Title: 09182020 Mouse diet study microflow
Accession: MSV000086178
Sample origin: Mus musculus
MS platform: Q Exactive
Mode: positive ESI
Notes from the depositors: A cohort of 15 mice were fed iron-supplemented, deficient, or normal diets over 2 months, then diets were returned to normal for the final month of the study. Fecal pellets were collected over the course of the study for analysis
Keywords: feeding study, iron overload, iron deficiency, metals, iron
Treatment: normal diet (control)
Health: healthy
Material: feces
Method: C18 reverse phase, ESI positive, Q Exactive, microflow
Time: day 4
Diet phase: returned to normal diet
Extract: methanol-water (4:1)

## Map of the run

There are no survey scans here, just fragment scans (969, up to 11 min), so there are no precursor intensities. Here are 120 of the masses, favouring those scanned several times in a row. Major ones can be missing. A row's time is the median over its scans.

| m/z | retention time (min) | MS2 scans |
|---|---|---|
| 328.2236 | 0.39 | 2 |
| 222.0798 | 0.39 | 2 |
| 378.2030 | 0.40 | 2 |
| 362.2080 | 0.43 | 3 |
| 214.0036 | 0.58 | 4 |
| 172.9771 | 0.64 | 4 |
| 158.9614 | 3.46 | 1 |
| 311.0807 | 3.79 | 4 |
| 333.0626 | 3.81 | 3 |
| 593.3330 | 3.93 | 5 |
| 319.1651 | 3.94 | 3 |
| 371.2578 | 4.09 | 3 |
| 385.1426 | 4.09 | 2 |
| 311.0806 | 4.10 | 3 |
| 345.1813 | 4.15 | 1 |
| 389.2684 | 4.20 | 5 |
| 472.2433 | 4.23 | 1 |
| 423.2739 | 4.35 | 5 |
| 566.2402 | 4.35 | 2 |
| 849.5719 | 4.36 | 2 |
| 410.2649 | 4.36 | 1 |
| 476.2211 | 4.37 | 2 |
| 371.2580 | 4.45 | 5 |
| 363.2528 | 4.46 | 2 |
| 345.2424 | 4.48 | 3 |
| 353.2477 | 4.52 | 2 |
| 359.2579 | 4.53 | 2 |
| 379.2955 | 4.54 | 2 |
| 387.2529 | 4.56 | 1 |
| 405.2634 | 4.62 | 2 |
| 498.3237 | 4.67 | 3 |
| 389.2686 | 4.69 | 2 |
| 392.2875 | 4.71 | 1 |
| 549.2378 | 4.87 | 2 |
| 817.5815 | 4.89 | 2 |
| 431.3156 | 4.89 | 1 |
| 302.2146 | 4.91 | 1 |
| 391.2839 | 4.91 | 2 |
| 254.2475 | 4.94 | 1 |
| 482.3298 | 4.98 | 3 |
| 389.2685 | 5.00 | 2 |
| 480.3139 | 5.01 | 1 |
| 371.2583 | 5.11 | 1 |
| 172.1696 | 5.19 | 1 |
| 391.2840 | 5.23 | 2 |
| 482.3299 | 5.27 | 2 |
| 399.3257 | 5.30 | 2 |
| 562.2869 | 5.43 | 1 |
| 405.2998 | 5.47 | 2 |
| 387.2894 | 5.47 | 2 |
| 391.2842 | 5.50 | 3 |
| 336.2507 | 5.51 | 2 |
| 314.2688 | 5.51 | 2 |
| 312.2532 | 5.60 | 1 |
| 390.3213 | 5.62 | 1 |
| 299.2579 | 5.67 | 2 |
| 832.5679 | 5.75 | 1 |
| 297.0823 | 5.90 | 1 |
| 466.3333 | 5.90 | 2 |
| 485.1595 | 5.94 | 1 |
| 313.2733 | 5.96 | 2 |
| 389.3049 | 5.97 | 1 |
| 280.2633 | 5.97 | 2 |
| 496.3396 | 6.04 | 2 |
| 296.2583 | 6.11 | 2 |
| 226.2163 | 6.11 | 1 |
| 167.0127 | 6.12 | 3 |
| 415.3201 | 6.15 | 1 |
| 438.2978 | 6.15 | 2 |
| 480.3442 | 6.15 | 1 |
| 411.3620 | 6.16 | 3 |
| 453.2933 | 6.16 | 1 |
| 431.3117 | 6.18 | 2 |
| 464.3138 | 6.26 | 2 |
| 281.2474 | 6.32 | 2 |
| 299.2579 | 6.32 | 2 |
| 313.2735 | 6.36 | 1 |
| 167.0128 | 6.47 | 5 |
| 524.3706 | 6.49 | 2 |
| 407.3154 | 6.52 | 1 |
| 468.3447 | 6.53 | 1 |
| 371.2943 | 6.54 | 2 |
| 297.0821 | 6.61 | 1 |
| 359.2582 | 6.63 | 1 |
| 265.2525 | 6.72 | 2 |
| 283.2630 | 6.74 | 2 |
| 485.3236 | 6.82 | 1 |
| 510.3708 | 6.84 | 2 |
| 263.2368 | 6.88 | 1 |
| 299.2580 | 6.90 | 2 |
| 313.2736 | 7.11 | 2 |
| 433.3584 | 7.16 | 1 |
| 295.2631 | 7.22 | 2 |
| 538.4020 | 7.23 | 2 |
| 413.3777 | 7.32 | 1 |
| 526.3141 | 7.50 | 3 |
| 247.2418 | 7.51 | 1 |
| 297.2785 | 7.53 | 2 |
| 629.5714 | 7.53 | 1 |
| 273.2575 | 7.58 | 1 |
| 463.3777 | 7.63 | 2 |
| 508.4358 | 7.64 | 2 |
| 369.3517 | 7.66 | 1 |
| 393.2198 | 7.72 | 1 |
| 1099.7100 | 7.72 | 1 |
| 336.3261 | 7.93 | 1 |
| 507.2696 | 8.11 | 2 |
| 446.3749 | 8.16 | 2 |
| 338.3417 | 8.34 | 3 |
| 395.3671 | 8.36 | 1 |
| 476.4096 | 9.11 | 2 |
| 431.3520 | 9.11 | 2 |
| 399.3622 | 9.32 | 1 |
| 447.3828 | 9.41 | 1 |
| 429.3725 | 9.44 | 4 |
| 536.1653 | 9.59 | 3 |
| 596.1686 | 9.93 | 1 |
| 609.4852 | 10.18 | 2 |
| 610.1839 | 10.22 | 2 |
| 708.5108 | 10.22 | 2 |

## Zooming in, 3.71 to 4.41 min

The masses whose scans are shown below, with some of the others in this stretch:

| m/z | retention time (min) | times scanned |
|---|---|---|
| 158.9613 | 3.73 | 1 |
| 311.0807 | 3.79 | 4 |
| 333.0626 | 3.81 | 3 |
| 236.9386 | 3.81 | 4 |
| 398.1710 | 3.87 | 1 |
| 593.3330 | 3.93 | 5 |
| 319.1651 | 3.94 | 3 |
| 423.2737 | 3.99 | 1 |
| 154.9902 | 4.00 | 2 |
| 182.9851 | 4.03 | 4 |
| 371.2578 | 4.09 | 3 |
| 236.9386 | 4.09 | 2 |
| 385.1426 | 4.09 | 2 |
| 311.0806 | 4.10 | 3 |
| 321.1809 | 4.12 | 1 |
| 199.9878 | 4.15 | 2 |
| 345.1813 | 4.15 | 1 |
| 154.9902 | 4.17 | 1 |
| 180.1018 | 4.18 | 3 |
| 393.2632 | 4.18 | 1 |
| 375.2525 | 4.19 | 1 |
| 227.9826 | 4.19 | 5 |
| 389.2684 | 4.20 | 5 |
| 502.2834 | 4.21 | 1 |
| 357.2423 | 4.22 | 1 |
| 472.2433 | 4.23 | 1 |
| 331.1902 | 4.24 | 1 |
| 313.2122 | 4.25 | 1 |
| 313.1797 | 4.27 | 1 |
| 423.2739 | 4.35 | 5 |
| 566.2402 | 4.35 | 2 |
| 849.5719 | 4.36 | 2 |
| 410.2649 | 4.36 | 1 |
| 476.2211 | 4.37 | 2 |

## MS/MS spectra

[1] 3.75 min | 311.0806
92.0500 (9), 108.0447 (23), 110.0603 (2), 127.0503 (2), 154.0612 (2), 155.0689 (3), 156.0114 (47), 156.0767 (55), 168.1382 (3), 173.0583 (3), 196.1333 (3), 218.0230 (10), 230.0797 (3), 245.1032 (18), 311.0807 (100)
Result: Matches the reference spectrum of Sulfadimethoxine. Formula C12H14N4O4S, ion [M+H]+, structure COc1cc(NS(=O)(=O)c2ccc(N)cc2)nc(OC)n1.
Peaks:
  92.0500 C6H6N+ from *c1ccc(N)cc1
  108.0447 C6H6NO+
  110.0603 C6H8NO+
  127.0503 C5H7N2O2+
  154.0612 C6H8N3O2+ from *Nc1cc(OC)nc(OC)n1
  156.0114 C6H6NO2S+ from *S(=O)(=O)c1ccc(N)cc1
  156.0767 C6H10N3O2+ from *Nc1cc(OC)nc(OC)n1
  218.0230 C6H8N3O4S+ from *S(=O)(=O)Nc1cc(OC)nc(OC)n1
  245.1032 C12H13N4O2+ (loss of H2O2S)
  311.0807 C12H15N4O4S+ (precursor)

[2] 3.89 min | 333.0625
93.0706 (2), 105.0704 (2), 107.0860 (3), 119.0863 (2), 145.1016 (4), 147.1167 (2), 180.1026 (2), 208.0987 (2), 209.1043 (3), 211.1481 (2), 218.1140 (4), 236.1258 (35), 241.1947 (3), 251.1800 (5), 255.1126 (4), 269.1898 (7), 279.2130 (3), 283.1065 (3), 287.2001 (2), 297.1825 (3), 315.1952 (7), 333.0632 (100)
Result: Elutes with scan 1, and together they fit one molecule, C12H14N4O4S, as [M+H]+ there and [M+Na]+ here. That would make the ion C12H14N4NaO4S+.

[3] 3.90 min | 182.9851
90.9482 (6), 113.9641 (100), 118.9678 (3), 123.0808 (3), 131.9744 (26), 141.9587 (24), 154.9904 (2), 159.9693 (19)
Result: Likely inorganic or metal-containing ion. (p = 0.80)

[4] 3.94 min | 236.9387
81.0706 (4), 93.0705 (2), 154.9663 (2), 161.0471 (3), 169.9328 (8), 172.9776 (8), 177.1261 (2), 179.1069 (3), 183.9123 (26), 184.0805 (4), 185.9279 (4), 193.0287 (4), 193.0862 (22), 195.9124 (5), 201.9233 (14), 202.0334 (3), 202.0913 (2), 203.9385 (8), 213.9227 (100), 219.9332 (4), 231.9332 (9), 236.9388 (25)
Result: Likely inorganic or metal-containing ion. (p = 0.80)

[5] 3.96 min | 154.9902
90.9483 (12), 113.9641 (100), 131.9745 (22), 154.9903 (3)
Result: Likely inorganic or metal-containing ion. (p = 0.80)

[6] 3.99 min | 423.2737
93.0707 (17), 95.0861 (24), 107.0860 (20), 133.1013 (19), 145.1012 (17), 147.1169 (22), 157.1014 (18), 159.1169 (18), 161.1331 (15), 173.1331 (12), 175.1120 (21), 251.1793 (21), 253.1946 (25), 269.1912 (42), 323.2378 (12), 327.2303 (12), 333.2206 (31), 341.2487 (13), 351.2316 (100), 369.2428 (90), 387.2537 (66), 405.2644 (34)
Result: Likely formula C24H38O6 ([M+H]+, ion C24H39O6+). (p = 0.85).
Possible structures for C24H38O6 [M+H]+ (probability):
  0.16 CC(CCC(=O)O)C1CCC2C3C(O)CC4CC(O)CCC4(C)C3C(=O)C(O)C12C
  0.13 CC(CCC(=O)O)C1CCC2C3C(=O)C(O)C4CC(O)CCC4(C)C3CC(O)C12C
  0.71 not listed
Peaks:
  93.0707 C7H9+
  95.0861 C7H11+
  107.0860 C8H11+
  133.1013 C10H13+
  145.1012 C11H13+
  147.1169 C11H15+
  157.1014 C12H13+
  159.1169 C12H15+
  161.1331 C12H17+
  173.1331 C13H17+
  175.1120 C12H15O+
  323.2378 C23H31O+
  341.2487 C23H33O2+
  369.2428 C24H33O3+ (loss of 3 H2O)
  387.2537 C24H35O4+ (loss of 2 H2O)
  405.2644 C24H37O5+ (loss of H2O)

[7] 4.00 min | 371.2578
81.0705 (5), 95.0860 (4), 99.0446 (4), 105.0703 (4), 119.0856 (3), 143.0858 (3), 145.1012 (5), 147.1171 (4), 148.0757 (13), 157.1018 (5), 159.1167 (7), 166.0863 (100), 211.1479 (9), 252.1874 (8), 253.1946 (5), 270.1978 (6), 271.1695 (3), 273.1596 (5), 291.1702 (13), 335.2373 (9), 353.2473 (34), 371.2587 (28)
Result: Likely formula C24H38O5 ([M+H-2H2O]+, ion C24H35O3+). Much of the strong signal is not assigned to this ion.

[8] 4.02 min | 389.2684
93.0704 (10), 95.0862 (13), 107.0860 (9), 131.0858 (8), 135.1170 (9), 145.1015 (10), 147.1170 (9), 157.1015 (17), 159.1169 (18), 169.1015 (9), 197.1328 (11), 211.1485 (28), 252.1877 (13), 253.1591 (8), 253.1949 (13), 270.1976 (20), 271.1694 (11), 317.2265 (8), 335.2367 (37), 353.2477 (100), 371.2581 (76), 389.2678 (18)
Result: Likely formula C24H40O6 ([M+H-2H2O]+, ion C24H37O4+). (p = 0.83).
Possible structures (probability):
  0.11 3beta,7alpha,12alpha-Trihydroxychol-5-en-24-oic Acid, CC(CCC(=O)O)C1CCC2C3C(O)C=C4CC(O)CCC4(C)C3CC(O)C12C as [M+H-H2O]+
  0.05 CC(CCC(=O)O)C1CCC2C3C(O)C(O)C4CC(O)CCC4(C)C3CC(O)C12C as [M+H-2H2O]+
  0.04 CC(CCC(=O)O)C1CCC2C3C(=O)C(O)C4CC(O)CCC4(C)C3CCC12C as [M+H-H2O]+
  0.80 not listed
Peaks:
  93.0704 C7H9+
  95.0862 C7H11+
  107.0860 C8H11+
  131.0858 C10H11+
  135.1170 C10H15+
  145.1015 C11H13+
  147.1170 C11H15+
  157.1015 C12H13+
  159.1169 C12H15+
  169.1015 C13H13+
  197.1328 C15H17+
  211.1485 C16H19+
  252.1877 C19H24+•
  253.1949 C19H25+
  270.1976 C19H26O+•
  271.1694 C18H23O2+
  317.2265 C24H29+
  353.2477 C24H33O2+ (loss of 2 H2O)
  371.2581 C24H35O3+ (loss of H2O)
  389.2678 C24H37O4+ (precursor)

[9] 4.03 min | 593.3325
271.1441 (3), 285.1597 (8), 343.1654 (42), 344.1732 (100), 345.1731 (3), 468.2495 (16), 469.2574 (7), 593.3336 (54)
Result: Likely formula C33H44N4O6 ([M+H]+, ion C33H45N4O6+). (p = 0.74).
Possible structures for C33H44N4O6 [M+H]+ (probability):
  0.16 CCC1=C(C)C(Cc2[nH]c(C=C3N=C(CC4NC(=O)C(C)C4CC)C(C)=C3CCC(=O)O)c(CCC(=O)O)c2C)NC1=O (in silico)
  0.84 not listed
Peaks:
  285.1597 C17H21N2O2+
  343.1654 C19H23N2O4+
  344.1732 C19H24N2O4+•
  468.2495 C26H34N3O5+
  593.3336 C33H45N4O6+ (precursor)

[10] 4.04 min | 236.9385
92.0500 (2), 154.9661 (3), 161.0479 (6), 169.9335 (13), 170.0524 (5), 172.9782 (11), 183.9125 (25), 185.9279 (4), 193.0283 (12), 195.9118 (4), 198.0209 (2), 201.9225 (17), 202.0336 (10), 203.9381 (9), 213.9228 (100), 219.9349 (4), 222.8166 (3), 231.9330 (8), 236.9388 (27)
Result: Likely inorganic or metal-containing ion. (p = 0.80)

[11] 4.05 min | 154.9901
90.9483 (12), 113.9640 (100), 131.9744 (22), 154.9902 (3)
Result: Likely inorganic or metal-containing ion. (p = 0.80)

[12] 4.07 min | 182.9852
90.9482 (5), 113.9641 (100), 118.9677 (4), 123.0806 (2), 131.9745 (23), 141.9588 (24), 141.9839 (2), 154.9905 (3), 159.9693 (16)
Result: Likely inorganic or metal-containing ion. (p = 0.80)

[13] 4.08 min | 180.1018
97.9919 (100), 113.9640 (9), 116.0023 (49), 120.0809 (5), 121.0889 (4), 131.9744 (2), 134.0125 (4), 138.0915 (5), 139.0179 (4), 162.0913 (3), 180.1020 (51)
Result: Best ion formula, uncertain: C10H14NO2+. Much of the strong signal is not assigned to this ion.

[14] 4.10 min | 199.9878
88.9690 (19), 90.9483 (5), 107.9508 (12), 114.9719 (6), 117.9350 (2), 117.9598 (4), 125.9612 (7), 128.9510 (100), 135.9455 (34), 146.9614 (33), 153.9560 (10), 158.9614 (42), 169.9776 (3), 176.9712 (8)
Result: Likely inorganic or metal-containing ion. (p = 0.80)

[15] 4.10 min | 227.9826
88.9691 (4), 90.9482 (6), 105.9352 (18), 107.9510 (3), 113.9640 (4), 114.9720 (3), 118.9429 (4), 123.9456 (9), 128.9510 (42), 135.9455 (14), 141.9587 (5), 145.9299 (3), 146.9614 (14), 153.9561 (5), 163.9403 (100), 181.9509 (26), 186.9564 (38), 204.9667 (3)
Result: Likely inorganic or metal-containing ion. (p = 0.80)

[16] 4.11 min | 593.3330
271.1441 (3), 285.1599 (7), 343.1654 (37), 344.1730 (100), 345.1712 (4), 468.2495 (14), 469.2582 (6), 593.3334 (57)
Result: Likely formula C33H44N4O6 ([M+H]+, ion C33H45N4O6+). (p = 0.74).
Possible structures for C33H44N4O6 [M+H]+ (probability):
  0.16 CCC1=C(C)C(Cc2[nH]c(C=C3N=C(CC4NC(=O)C(C)C4CC)C(C)=C3CCC(=O)O)c(CCC(=O)O)c2C)NC1=O (in silico)
  0.84 not listed
Peaks:
  285.1599 C17H21N2O2+
  343.1654 C19H23N2O4+
  344.1730 C19H24N2O4+•
  468.2495 C26H34N3O5+
  593.3334 C33H45N4O6+ (precursor)

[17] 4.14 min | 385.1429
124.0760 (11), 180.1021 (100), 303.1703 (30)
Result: Tentative formulas, best first: C17H25N2O6S+, score 0.56. If right, neutral C17H24N2O6S, [M+H]+. If C17H25N2O6S+: fragments: 303.1703 C17H23N2O3+, 180.1021 C10H14NO2+, 124.0760 C7H10NO+. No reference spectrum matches.

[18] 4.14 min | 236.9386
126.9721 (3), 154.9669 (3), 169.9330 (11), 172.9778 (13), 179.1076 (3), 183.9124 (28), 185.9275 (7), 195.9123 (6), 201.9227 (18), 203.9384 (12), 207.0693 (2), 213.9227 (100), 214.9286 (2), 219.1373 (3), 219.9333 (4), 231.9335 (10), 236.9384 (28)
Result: Likely inorganic or metal-containing ion. (p = 0.80)

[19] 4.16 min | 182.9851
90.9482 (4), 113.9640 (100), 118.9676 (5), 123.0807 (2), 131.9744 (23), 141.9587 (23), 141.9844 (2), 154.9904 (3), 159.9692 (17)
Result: Likely inorganic or metal-containing ion. (p = 0.80)

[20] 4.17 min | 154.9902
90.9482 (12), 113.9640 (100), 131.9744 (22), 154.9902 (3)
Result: Likely inorganic or metal-containing ion. (p = 0.80)

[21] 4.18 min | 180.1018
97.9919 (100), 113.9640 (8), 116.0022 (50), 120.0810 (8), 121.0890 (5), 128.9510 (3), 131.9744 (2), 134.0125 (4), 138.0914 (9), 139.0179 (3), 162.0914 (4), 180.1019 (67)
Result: Best ion formula, uncertain: C10H14NO2+. Much of the strong signal is not assigned to this ion.

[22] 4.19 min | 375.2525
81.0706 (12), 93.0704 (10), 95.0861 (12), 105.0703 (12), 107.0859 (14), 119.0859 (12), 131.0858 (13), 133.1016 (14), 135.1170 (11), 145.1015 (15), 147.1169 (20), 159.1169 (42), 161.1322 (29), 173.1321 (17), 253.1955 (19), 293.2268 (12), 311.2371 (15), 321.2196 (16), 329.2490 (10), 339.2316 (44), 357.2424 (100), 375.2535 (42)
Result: [M+H]+ of C23H34O4; a weak lead is Digitoxigenin, CC12CCC(O)CC1CCC1C2CCC2(C)C(C3=CC(=O)OC3)CCC12O or something close to it. (p = 0.56). Likely class: Steroids and steroid derivatives.
Possible structures for C23H34O4 [M+H]+ (probability):
  0.18 Digitoxigenin, CC12CCC(O)CC1CCC1C2CCC2(C)C(C3=CC(=O)OC3)CCC12O
  0.04 CC12CCC(O)CC1CCC1C2CCC2(C)C1CCC2(O)C1=CC(=O)OC1
  0.78 not listed
Peaks:
  81.0706 C6H9+
  93.0704 C7H9+
  95.0861 C7H11+
  105.0703 C8H9+
  107.0859 C8H11+
  119.0859 C9H11+
  131.0858 C10H11+
  133.1016 C10H13+
  135.1170 C10H15+
  145.1015 C11H13+
  147.1169 C11H15+
  159.1169 C12H15+
  161.1322 C12H17+
  173.1321 C13H17+
  253.1955 C19H25+
  293.2268 C22H29+
  311.2371 C22H31O+ (loss of CH2O2 + H2O)
  329.2490 C22H33O2+ (loss of CH2O2)
  357.2424 C23H33O3+ (loss of H2O)
  375.2535 C23H35O4+ (precursor)

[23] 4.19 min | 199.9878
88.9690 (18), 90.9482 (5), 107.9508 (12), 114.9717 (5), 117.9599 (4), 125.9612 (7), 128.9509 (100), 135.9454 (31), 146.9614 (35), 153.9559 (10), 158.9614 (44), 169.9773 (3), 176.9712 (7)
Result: Likely inorganic or metal-containing ion. (p = 0.80)

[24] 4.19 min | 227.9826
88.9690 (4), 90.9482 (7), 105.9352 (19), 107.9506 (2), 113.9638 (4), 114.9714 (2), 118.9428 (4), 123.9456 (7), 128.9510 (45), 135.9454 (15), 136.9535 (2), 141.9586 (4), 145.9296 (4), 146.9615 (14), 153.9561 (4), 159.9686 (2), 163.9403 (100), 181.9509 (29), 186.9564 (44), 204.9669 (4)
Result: Likely inorganic or metal-containing ion. (p = 0.80)

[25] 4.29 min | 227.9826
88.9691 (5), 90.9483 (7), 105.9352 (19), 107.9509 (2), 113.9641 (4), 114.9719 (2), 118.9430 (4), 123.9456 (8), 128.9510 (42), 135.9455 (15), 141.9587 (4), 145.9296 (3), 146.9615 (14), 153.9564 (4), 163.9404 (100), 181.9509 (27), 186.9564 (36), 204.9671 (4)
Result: Likely inorganic or metal-containing ion. (p = 0.80)

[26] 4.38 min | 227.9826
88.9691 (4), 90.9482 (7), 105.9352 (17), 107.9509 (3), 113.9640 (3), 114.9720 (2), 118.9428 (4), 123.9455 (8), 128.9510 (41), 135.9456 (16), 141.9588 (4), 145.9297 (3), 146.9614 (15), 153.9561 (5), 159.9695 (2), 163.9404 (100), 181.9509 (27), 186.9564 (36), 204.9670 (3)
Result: Likely inorganic or metal-containing ion. (p = 0.80)

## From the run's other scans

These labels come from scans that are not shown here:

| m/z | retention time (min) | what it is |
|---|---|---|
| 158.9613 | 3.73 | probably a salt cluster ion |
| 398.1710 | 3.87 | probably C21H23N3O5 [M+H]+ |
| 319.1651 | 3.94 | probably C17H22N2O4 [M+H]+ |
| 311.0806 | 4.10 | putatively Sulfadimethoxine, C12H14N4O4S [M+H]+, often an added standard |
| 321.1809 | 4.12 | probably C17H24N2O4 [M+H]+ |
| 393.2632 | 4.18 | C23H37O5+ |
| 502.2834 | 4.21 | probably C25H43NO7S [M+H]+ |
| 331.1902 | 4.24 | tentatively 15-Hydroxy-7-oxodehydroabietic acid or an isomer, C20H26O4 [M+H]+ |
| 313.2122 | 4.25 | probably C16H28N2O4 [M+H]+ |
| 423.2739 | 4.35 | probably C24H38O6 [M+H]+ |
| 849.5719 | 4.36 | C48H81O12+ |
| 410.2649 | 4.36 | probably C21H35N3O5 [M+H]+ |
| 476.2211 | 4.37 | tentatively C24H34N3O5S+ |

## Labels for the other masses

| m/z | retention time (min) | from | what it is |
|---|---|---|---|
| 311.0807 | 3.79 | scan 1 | putatively Sulfadimethoxine, C12H14N4O4S [M+H]+, often an added standard |
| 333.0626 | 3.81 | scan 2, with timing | probably [M+Na]+ of the molecule that gives 311.0807 (putatively Sulfadimethoxine), often an added standard |
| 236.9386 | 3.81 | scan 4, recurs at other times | probably an inorganic or metal-containing ion (perhaps background, or a peak's tail) |
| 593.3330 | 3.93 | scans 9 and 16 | probably C33H44N4O6 [M+H]+ |
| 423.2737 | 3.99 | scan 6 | probably C24H38O6 [M+H]+ |
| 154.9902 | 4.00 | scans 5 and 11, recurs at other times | probably an inorganic or metal-containing ion (perhaps background, or a peak's tail) |
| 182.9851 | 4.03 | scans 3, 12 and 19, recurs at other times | probably an inorganic or metal-containing ion (perhaps background, or a peak's tail) |
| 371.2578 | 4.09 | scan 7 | probably C24H38O5 [M+H-2H2O]+ (the spectrum may be mixed) |
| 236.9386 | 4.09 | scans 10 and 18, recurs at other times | probably an inorganic or metal-containing ion (perhaps background, or a peak's tail) |
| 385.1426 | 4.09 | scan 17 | unknown |
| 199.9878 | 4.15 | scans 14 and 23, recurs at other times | probably an inorganic or metal-containing ion (perhaps background, or a peak's tail) |
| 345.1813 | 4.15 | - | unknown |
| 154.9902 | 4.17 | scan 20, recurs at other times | probably an inorganic or metal-containing ion (perhaps background, or a peak's tail) |
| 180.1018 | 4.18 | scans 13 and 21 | tentatively C10H14NO2+ (the spectrum may be mixed) |
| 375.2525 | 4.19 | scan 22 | tentatively Digitoxigenin or an isomer, C23H34O4 [M+H]+ |
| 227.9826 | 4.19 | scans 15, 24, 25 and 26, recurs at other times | probably an inorganic or metal-containing ion (perhaps background, or a peak's tail) |
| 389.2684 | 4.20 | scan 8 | probably C24H40O6 [M+H-2H2O]+ |
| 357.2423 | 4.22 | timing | probably [M+H-H2O]+ of the molecule that gives 375.2525 (tentatively Digitoxigenin or an isomer) |
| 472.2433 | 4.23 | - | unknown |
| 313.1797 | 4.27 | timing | probably [M+H-H2O]+ of the molecule that gives 331.1902 (tentatively 15-Hydroxy-7-oxodehydroabietic acid or an isomer) |
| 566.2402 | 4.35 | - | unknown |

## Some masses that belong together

- At 3.79 min, 2 masses probably come from one molecule, putatively Sulfadimethoxine (C12H14N4O4S), often an added standard: 311.0807 [M+H]+ and 333.0626 [M+Na]+.
- At 4.19 min, 2 masses probably come from one molecule, tentatively Digitoxigenin or an isomer (C23H34O4): 375.2525 [M+H]+ and 357.2423 [M+H-H2O]+.
- At 4.24 min, 2 masses probably come from one molecule, tentatively 15-Hydroxy-7-oxodehydroabietic acid or an isomer (C20H26O4): 331.1902 [M+H]+ and 313.1797 [M+H-H2O]+.